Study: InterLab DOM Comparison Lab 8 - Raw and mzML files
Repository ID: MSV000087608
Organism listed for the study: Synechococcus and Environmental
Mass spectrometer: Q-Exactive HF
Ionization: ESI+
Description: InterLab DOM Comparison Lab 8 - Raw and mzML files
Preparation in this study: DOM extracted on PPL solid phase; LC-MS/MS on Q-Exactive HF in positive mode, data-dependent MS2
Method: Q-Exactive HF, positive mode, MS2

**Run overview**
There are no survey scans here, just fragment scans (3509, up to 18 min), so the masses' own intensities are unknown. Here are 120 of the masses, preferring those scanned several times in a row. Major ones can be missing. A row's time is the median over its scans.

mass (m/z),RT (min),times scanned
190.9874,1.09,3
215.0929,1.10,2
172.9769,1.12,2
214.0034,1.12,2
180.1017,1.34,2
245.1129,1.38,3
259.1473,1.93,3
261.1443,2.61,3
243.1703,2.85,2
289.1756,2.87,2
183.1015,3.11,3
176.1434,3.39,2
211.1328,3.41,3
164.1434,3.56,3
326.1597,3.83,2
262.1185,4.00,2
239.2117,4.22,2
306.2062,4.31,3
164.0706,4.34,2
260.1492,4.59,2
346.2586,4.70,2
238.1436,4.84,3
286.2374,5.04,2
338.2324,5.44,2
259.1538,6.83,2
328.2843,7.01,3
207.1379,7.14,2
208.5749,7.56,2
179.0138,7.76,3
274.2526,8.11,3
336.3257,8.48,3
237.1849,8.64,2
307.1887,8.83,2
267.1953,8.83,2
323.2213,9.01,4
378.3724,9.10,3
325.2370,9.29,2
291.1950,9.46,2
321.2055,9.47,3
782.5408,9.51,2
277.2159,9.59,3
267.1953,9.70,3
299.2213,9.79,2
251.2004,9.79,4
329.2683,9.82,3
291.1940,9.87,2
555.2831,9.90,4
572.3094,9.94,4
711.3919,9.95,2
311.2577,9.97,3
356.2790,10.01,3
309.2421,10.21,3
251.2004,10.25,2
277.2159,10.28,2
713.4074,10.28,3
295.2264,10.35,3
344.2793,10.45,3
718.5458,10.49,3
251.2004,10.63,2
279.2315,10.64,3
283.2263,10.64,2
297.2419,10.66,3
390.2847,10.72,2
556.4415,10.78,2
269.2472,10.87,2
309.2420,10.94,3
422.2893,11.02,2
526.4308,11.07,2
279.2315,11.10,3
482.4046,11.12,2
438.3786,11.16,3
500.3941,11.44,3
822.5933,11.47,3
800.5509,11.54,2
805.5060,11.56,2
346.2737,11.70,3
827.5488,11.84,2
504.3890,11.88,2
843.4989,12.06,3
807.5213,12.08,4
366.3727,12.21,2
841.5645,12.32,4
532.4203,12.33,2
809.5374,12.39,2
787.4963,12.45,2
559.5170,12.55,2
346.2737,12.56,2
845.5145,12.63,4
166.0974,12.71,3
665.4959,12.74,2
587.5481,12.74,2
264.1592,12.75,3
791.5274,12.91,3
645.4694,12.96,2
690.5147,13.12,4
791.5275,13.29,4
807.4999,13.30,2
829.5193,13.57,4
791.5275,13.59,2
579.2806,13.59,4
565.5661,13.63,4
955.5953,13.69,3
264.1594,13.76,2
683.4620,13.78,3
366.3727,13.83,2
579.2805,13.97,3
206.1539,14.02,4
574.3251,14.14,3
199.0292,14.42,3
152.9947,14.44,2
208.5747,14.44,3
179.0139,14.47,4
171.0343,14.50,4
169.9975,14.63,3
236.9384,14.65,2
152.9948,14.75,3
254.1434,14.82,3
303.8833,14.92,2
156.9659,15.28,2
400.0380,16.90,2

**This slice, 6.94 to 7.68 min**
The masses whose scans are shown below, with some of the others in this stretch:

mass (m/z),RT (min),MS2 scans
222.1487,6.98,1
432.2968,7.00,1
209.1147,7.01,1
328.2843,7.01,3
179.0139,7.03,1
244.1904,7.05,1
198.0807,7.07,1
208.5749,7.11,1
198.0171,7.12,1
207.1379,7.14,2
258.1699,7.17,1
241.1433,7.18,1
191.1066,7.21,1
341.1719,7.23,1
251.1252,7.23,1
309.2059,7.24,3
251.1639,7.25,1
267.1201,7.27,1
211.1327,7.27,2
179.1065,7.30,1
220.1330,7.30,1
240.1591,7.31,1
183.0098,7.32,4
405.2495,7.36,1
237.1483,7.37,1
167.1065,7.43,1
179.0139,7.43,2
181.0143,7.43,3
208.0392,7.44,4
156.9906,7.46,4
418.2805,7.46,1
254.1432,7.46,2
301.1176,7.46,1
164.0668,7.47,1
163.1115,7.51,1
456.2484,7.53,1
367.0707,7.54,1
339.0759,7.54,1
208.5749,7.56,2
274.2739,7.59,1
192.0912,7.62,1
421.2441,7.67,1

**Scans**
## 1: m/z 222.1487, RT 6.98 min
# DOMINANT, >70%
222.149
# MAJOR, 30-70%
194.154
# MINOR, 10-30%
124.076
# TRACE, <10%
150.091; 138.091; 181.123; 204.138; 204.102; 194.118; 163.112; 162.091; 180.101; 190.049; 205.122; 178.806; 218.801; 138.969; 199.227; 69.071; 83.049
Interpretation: Ion formula C13H20NO2+; adduct and structure open. Confidence 0.99.
Assigned peaks:
  222.149 C13H20NO2+ (precursor)
  194.154 C12H20NO+ (loss of CO)
  181.123 C11H17O2+ (loss of C2H3N)
  150.091 C9H12NO+ (loss of C4H8O)
  138.091 C8H12NO+ (loss of C5H8O)
  124.076 C7H10NO+ (loss of C6H10O)

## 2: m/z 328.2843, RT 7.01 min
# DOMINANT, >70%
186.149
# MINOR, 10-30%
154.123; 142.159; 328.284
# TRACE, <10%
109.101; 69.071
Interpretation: Best ion formula, uncertain: C19H38NO3+. Confidence 0.88.
Assigned peaks:
  328.284 C19H38NO3+ (precursor)
  186.149 C10H20NO2+ (loss of C9H18O)
  154.123 C9H16NO+ (loss of C10H22O2)
  142.159 C9H20N+ (loss of C10H18O3)
  109.101 C8H13+

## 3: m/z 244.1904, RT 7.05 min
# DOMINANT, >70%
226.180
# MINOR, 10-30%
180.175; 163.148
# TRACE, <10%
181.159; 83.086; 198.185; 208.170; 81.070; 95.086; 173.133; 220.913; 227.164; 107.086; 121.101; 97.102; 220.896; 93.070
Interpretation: C13H26NO3+; most likely C13H25NO3 as [M+H]+. No structure assigned. Confidence 0.98. Class: Fatty Acyls.
Chance of each structure for C13H25NO3 [M+H]+:
  13-amino-13-oxotridecanoic acid, NC(=O)CCCCCCCCCCCC(=O)O (in silico), p=0.21
  other, p=0.79
Assigned peaks:
  226.180 C13H24NO2+ (loss of H2O)
  208.170 C13H22NO+ (loss of 2 H2O)
  198.185 C12H24NO+ (loss of CH2O2)
  181.159 C12H21O+ (loss of CH5NO2)
  180.175 C12H22N+ (loss of CH2O2 + H2O)
  163.148 C12H19+
  83.086 C6H11+ (loss of C7H15NO3)
  81.070 C6H9+ (loss of C7H17NO3)

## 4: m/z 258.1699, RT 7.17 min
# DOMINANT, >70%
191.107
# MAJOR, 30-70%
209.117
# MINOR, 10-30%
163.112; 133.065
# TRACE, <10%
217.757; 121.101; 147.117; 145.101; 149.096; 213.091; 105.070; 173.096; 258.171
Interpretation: C13H24NO4+; most likely C13H20O4 as [M+NH4]+. No structure assigned. Confidence 0.97.
Assigned peaks:
  258.171 C13H24NO4+ (precursor)
  209.117 C12H17O3+
  191.107 C12H15O2+
  163.112 C11H15O+
  147.117 C11H15+
  145.101 C11H13+
  133.065 C9H9O+
  121.101 C9H13+ (loss of C4H11NO4)

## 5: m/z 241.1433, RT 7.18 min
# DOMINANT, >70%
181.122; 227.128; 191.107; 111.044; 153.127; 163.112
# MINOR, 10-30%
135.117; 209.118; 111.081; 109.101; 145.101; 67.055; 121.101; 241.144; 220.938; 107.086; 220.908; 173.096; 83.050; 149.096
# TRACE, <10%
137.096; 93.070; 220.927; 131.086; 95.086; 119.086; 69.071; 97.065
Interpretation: C13H21O4+; most likely C13H20O4 as [M+H]+. No structure assigned. Confidence 0.71.
Chance of each structure for C13H20O4 [M+H]+:
  methyl 7-(3-hydroxy-5-oxocyclopenten-1-yl)heptanoate, COC(=O)CCCCCCC1=CC(O)CC1=O, p=0.09
  methyl 7-(2,5-dioxocyclopentyl)heptanoate, COC(=O)CCCCCCC1C(=O)CCC1=O, p=0.09
  methyl 7-(2-methyl-5-oxo-2H-furan-4-yl)heptanoate, COC(=O)CCCCCCC1=CC(C)OC1=O, p=0.04
  methyl 7-(4-hydroxy-5-oxocyclopenten-1-yl)heptanoate, COC(=O)CCCCCCC1=CCC(O)C1=O, p=0.04
  other, p=0.74
Assigned peaks:
  241.144 C13H21O4+ (precursor)
  227.128 C12H19O4+ (loss of CH2)
  209.118 C12H17O3+ (loss of CH4O)
  191.107 C12H15O2+
  181.122 C11H17O2+ (loss of C2H4O2)
  173.096 C12H13O+
  163.112 C11H15O+ (loss of C2H6O3)
  153.127 C10H17O+ (loss of C3H4O3)
  149.096 C10H13O+ (loss of C3H8O3)
  145.101 C11H13+
  137.096 C9H13O+ (loss of C4H8O3)
  135.117 C10H15+ (loss of C3H6O4)
  131.086 C10H11+
  121.101 C9H13+ (loss of C4H8O4)
  119.086 C9H11+ (loss of C4H10O4)
  111.081 C7H11O+ (loss of C6H10O3)
  111.044 C6H7O2+ (loss of C7H14O2)
  109.101 C8H13+ (loss of C5H8O4)
  107.086 C8H11+ (loss of C5H10O4)
  97.065 C6H9O+ (loss of C7H12O3)
  95.086 C7H11+ (loss of C6H10O4)
  93.070 C7H9+ (loss of C6H12O4)
  83.050 C5H7O+ (loss of C8H14O3)
  69.071 C5H9+ (loss of C8H12O4)
  67.055 C5H7+ (loss of C8H14O4)

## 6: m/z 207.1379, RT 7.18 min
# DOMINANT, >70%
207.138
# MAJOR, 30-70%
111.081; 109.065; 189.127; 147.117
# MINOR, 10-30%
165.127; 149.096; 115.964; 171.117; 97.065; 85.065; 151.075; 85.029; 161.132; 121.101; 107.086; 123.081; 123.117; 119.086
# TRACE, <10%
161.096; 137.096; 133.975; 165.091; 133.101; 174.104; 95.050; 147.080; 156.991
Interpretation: Ion formula C13H19O2+; adduct and structure open. Confidence 1.00.
Assigned peaks:
  207.138 C13H19O2+ (precursor)
  189.127 C13H17O+ (loss of H2O)
  174.104 C12H14O+•
  171.117 C13H15+ (loss of 2 H2O)
  165.127 C11H17O+ (loss of C2H2O)
  165.091 C10H13O2+ (loss of C3H6)
  161.132 C12H17+ (loss of CH2O2)
  161.096 C11H13O+ (loss of C2H6O)
  151.075 C9H11O2+ (loss of C4H8)
  149.096 C10H13O+ (loss of C3H6O)
  147.117 C11H15+ (loss of C2H4O2)
  147.080 C10H11O+ (loss of C3H8O)
  137.096 C9H13O+ (loss of C4H6O)
  133.101 C10H13+ (loss of C3H6O2)
  123.117 C9H15+ (loss of C4H4O2)
  123.081 C8H11O+ (loss of C5H8O)
  121.101 C9H13+ (loss of C4H6O2)
  119.086 C9H11+ (loss of C4H8O2)
  111.081 C7H11O+ (loss of C6H8O)
  109.065 C7H9O+ (loss of C6H10O)
  107.086 C8H11+ (loss of C5H8O2)
  97.065 C6H9O+ (loss of C7H10O)
  95.050 C6H7O+ (loss of C7H12O)
  85.065 C5H9O+ (loss of C8H10O)
  85.029 C4H5O2+ (loss of C9H14)

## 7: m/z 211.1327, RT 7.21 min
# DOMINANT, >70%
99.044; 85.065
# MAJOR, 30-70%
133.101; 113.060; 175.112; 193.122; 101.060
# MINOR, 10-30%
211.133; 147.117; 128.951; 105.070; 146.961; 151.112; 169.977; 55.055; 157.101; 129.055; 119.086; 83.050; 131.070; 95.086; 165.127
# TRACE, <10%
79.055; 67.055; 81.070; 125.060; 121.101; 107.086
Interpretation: Ion formula C12H19O3+; adduct and structure open. Confidence 1.00.
Assigned peaks:
  211.133 C12H19O3+ (precursor)
  193.122 C12H17O2+ (loss of H2O)
  175.112 C12H15O+ (loss of 2 H2O)
  165.127 C11H17O+ (loss of CH2O2)
  157.101 C12H13+ (loss of 3 H2O)
  151.112 C10H15O+ (loss of C2H4O2)
  147.117 C11H15+ (loss of CH2O2 + H2O)
  133.101 C10H13+ (loss of C2H6O3)
  131.070 C6H11O3+ (loss of C6H8)
  129.055 C6H9O3+ (loss of C6H10)
  125.060 C7H9O2+ (loss of C5H10O)
  121.101 C9H13+ (loss of C3H6O3)
  119.086 C9H11+ (loss of C3H8O3)
  113.060 C6H9O2+ (loss of C6H10O)
  107.086 C8H11+ (loss of C4H8O3)
  105.070 C8H9+ (loss of C4H10O3)
  101.060 C5H9O2+ (loss of C7H10O)
  99.044 C5H7O2+ (loss of C7H12O)
  95.086 C7H11+ (loss of C5H8O3)
  85.065 C5H9O+ (loss of C7H10O2)
  83.050 C5H7O+ (loss of C7H12O2)
  81.070 C6H9+ (loss of C6H10O3)
  79.055 C6H7+ (loss of C6H12O3)
  67.055 C5H7+ (loss of C7H12O3)
  55.055 C4H7+ (loss of C8H12O3)

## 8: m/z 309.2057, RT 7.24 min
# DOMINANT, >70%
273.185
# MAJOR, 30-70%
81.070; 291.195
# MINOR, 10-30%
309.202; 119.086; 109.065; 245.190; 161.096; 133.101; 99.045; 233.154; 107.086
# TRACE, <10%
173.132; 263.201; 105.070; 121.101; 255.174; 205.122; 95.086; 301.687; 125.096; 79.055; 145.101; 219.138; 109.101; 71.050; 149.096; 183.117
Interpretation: Ion formula C18H29O4+; adduct and structure open. Confidence 1.00.
Assigned peaks:
  273.185 C18H25O2+ (loss of 2 H2O)
  263.201 C17H27O2+ (loss of CH2O2)
  255.174 C18H23O+ (loss of 3 H2O)
  245.190 C17H25O+ (loss of CH2O2 + H2O)
  233.154 C15H21O2+ (loss of C3H8O2)
  219.138 C14H19O2+ (loss of C4H10O2)
  205.122 C13H17O2+ (loss of C5H12O2)
  173.132 C13H17+ (loss of C5H12O4)
  161.096 C11H13O+ (loss of C7H16O3)
  149.096 C10H13O+ (loss of C8H16O3)
  145.101 C11H13+ (loss of C7H16O4)
  133.101 C10H13+ (loss of C8H16O4)
  125.096 C8H13O+ (loss of C10H16O3)
  121.101 C9H13+ (loss of C9H16O4)
  119.086 C9H11+ (loss of C9H18O4)
  109.101 C8H13+
  109.065 C7H9O+
  107.086 C8H11+
  105.070 C8H9+
  99.045 C5H7O2+
  95.086 C7H11+
  81.070 C6H9+
  79.055 C6H7+
  71.050 C4H7O+

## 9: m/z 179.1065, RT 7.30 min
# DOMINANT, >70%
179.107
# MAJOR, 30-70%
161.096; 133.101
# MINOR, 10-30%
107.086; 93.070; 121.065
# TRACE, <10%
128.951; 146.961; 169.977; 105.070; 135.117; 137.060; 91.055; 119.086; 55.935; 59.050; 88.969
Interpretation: Ion formula C11H15O2+; adduct and structure open. Confidence 1.00.
Assigned peaks:
  179.107 C11H15O2+ (precursor)
  161.096 C11H13O+ (loss of H2O)
  137.060 C8H9O2+ (loss of C3H6)
  135.117 C10H15+ (loss of CO2)
  133.101 C10H13+ (loss of CH2O2)
  121.065 C8H9O+ (loss of C3H6O)
  107.086 C8H11+ (loss of C3H4O2)
  105.070 C8H9+ (loss of C3H6O2)
  93.070 C7H9+ (loss of C4H6O2)

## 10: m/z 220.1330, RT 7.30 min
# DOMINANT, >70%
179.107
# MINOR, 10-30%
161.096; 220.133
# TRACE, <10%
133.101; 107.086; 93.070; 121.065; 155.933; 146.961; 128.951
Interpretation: Ion formula C13H18NO2+; adduct and structure open. Confidence 0.99.
Assigned peaks:
  220.133 C13H18NO2+ (precursor)
  179.107 C11H15O2+ (loss of C2H3N)
  161.096 C11H13O+ (loss of C2H5NO)
  133.101 C10H13+ (loss of C3H5NO2)
  121.065 C8H9O+ (loss of C5H9NO)
  107.086 C8H11+ (loss of C5H7NO2)
  93.070 C7H9+ (loss of C6H9NO2)

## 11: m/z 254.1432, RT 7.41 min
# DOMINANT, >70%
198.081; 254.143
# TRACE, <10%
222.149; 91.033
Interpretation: Best structure, with high confidence: Irgarol, CSc1nc(NC2CC2)nc(NC(C)(C)C)n1 (C11H19N5S, [M+H]+). Confidence 0.92. Class: Triazines.
Chance of each structure for C11H19N5S [M+H]+:
  Irgarol, CSc1nc(NC2CC2)nc(NC(C)(C)C)n1, p=0.92
  other, p=0.08
Assigned peaks:
  254.143 C11H20N5S+ (precursor)
  198.081 C7H12N5S+ (*Nc1nc(NC2CC2)nc(SC)n1)

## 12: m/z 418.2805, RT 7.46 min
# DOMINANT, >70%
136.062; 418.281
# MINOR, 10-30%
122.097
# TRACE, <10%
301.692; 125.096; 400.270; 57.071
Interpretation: C22H36N5O3+; most likely C22H35N5O3 as [M+H]+. No structure assigned. Confidence 0.94. Class: Imidazopyrimidines.
Chance of each structure for C22H35N5O3 [M+H]+:
  O=C(O)CCCCCCCCCCCCCCCC(=O)Nc1ncnc2nc[nH]c12 (in silico), p=0.15
  CCCCCCCCCCCC(=O)Nc1ncnc2c1ncn2C1CCC(CO)O1, p=0.05
  other, p=0.80
Assigned peaks:
  418.281 C22H36N5O3+ (precursor)
  136.062 C5H6N5+
  122.097 C8H12N+

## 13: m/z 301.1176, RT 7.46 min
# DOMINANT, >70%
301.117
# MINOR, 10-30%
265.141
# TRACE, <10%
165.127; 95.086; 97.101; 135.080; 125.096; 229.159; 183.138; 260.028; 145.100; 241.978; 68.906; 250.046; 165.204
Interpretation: C13H23ClNaO4+; most likely C13H23ClO4 as [M+Na]+. No structure assigned. A better scan would help confirm this. Confidence 0.76.
Assigned peaks:
  301.117 C13H23ClNaO4+ (precursor)
  265.141 C13H22NaO4+ (loss of HCl)
  183.138 C11H19O2+ (loss of C2H4ClNaO2)
  165.127 C11H17O+
  145.100 C11H13+
  135.080 C9H11O+
  125.096 C8H13O+ (loss of C5H10ClNaO3)
  97.101 C7H13+
  95.086 C7H11+

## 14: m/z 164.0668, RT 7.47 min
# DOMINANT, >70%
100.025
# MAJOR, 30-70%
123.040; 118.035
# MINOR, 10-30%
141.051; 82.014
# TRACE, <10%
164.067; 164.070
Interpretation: Probably not a sample metabolite as such: magnesium adduct ion, MgC6H10N3O+. Confidence 0.56.

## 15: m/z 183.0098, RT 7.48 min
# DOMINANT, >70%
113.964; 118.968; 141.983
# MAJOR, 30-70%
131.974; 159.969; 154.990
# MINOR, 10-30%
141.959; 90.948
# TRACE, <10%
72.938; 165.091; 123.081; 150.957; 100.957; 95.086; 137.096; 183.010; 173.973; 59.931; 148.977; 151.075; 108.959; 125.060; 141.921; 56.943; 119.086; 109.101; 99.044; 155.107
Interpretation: Likely inorganic or metal-containing ion. Confidence 0.80.

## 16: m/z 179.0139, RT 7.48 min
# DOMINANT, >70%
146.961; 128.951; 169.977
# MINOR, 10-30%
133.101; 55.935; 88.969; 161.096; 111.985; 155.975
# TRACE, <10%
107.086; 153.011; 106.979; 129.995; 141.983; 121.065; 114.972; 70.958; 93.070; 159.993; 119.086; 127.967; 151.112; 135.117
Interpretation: Likely inorganic or metal-containing ion. Confidence 0.80.

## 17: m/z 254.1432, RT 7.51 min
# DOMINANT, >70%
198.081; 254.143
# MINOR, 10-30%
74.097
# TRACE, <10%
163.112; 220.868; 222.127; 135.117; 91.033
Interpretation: [M+H]+ of C11H19N5S, probably Irgarol, CSc1nc(NC2CC2)nc(NC(C)(C)C)n1. Confidence 0.90. Class: Triazines.
Chance of each structure for C11H19N5S [M+H]+:
  Irgarol, CSc1nc(NC2CC2)nc(NC(C)(C)C)n1, p=0.90
  other, p=0.10
Assigned peaks:
  254.143 C11H20N5S+ (precursor)
  198.081 C7H12N5S+ (*Nc1nc(NC2CC2)nc(SC)n1)
  74.097 C4H12N+ (*NC(C)(C)C)

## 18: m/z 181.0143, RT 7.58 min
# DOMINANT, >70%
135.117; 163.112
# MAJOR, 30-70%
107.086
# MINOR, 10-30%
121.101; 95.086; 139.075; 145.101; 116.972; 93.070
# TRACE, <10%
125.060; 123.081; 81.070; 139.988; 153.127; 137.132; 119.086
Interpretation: Likely inorganic or metal-containing ion. A better scan would help confirm this. Confidence 0.78.

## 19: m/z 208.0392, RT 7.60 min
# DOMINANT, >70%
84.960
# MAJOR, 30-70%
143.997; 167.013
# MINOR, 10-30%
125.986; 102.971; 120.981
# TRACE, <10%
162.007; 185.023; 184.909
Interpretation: Probably not a sample metabolite as such: calcium adduct ion, CaC7H10N3O2+. Confidence 0.60.

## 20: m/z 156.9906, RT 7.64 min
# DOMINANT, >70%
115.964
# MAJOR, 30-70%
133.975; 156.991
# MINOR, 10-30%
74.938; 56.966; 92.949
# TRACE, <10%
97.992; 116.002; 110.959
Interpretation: Likely inorganic or metal-containing ion. Confidence 0.80.

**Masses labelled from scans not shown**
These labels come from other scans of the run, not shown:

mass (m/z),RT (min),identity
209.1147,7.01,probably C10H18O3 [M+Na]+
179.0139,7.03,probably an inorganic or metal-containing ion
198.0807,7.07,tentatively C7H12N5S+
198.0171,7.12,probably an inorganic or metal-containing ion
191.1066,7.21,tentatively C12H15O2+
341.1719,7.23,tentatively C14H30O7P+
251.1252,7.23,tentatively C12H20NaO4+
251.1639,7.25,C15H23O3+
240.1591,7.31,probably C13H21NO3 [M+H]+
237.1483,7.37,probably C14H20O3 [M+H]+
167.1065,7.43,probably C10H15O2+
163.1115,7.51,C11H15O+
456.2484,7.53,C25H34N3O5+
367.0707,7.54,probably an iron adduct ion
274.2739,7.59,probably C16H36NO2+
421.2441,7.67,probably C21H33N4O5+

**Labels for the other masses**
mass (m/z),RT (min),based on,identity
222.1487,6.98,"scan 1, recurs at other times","C13H20NO2+ (perhaps background, or a peak's tail)"
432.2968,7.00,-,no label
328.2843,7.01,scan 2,tentatively C19H38NO3+
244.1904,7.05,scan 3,probably C13H25NO3 [M+H]+
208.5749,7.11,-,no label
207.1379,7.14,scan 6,C13H19O2+
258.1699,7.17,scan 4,probably C13H20O4 [M+NH4]+
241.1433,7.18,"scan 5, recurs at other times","probably C13H20O4 [M+H]+ (perhaps background, or a peak's tail)"
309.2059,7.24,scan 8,C18H29O4+
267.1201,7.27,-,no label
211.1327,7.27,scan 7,C12H19O3+
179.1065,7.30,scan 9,C11H15O2+
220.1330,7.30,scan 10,C13H18NO2+
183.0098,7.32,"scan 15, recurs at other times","probably an inorganic or metal-containing ion (perhaps background, or a peak's tail)"
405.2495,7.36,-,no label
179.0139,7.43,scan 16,probably an inorganic or metal-containing ion
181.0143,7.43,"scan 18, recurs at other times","probably an inorganic or metal-containing ion (perhaps background, or a peak's tail)"
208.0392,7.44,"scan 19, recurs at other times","probably a calcium adduct ion (perhaps background, or a peak's tail)"
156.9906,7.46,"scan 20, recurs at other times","probably an inorganic or metal-containing ion (perhaps background, or a peak's tail)"
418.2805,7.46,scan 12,probably C22H35N5O3 [M+H]+
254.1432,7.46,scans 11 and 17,"Irgarol, C11H19N5S [M+H]+"
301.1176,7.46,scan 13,probably C13H23ClO4 [M+Na]+
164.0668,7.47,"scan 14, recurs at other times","probably a magnesium adduct ion (perhaps background, or a peak's tail)"
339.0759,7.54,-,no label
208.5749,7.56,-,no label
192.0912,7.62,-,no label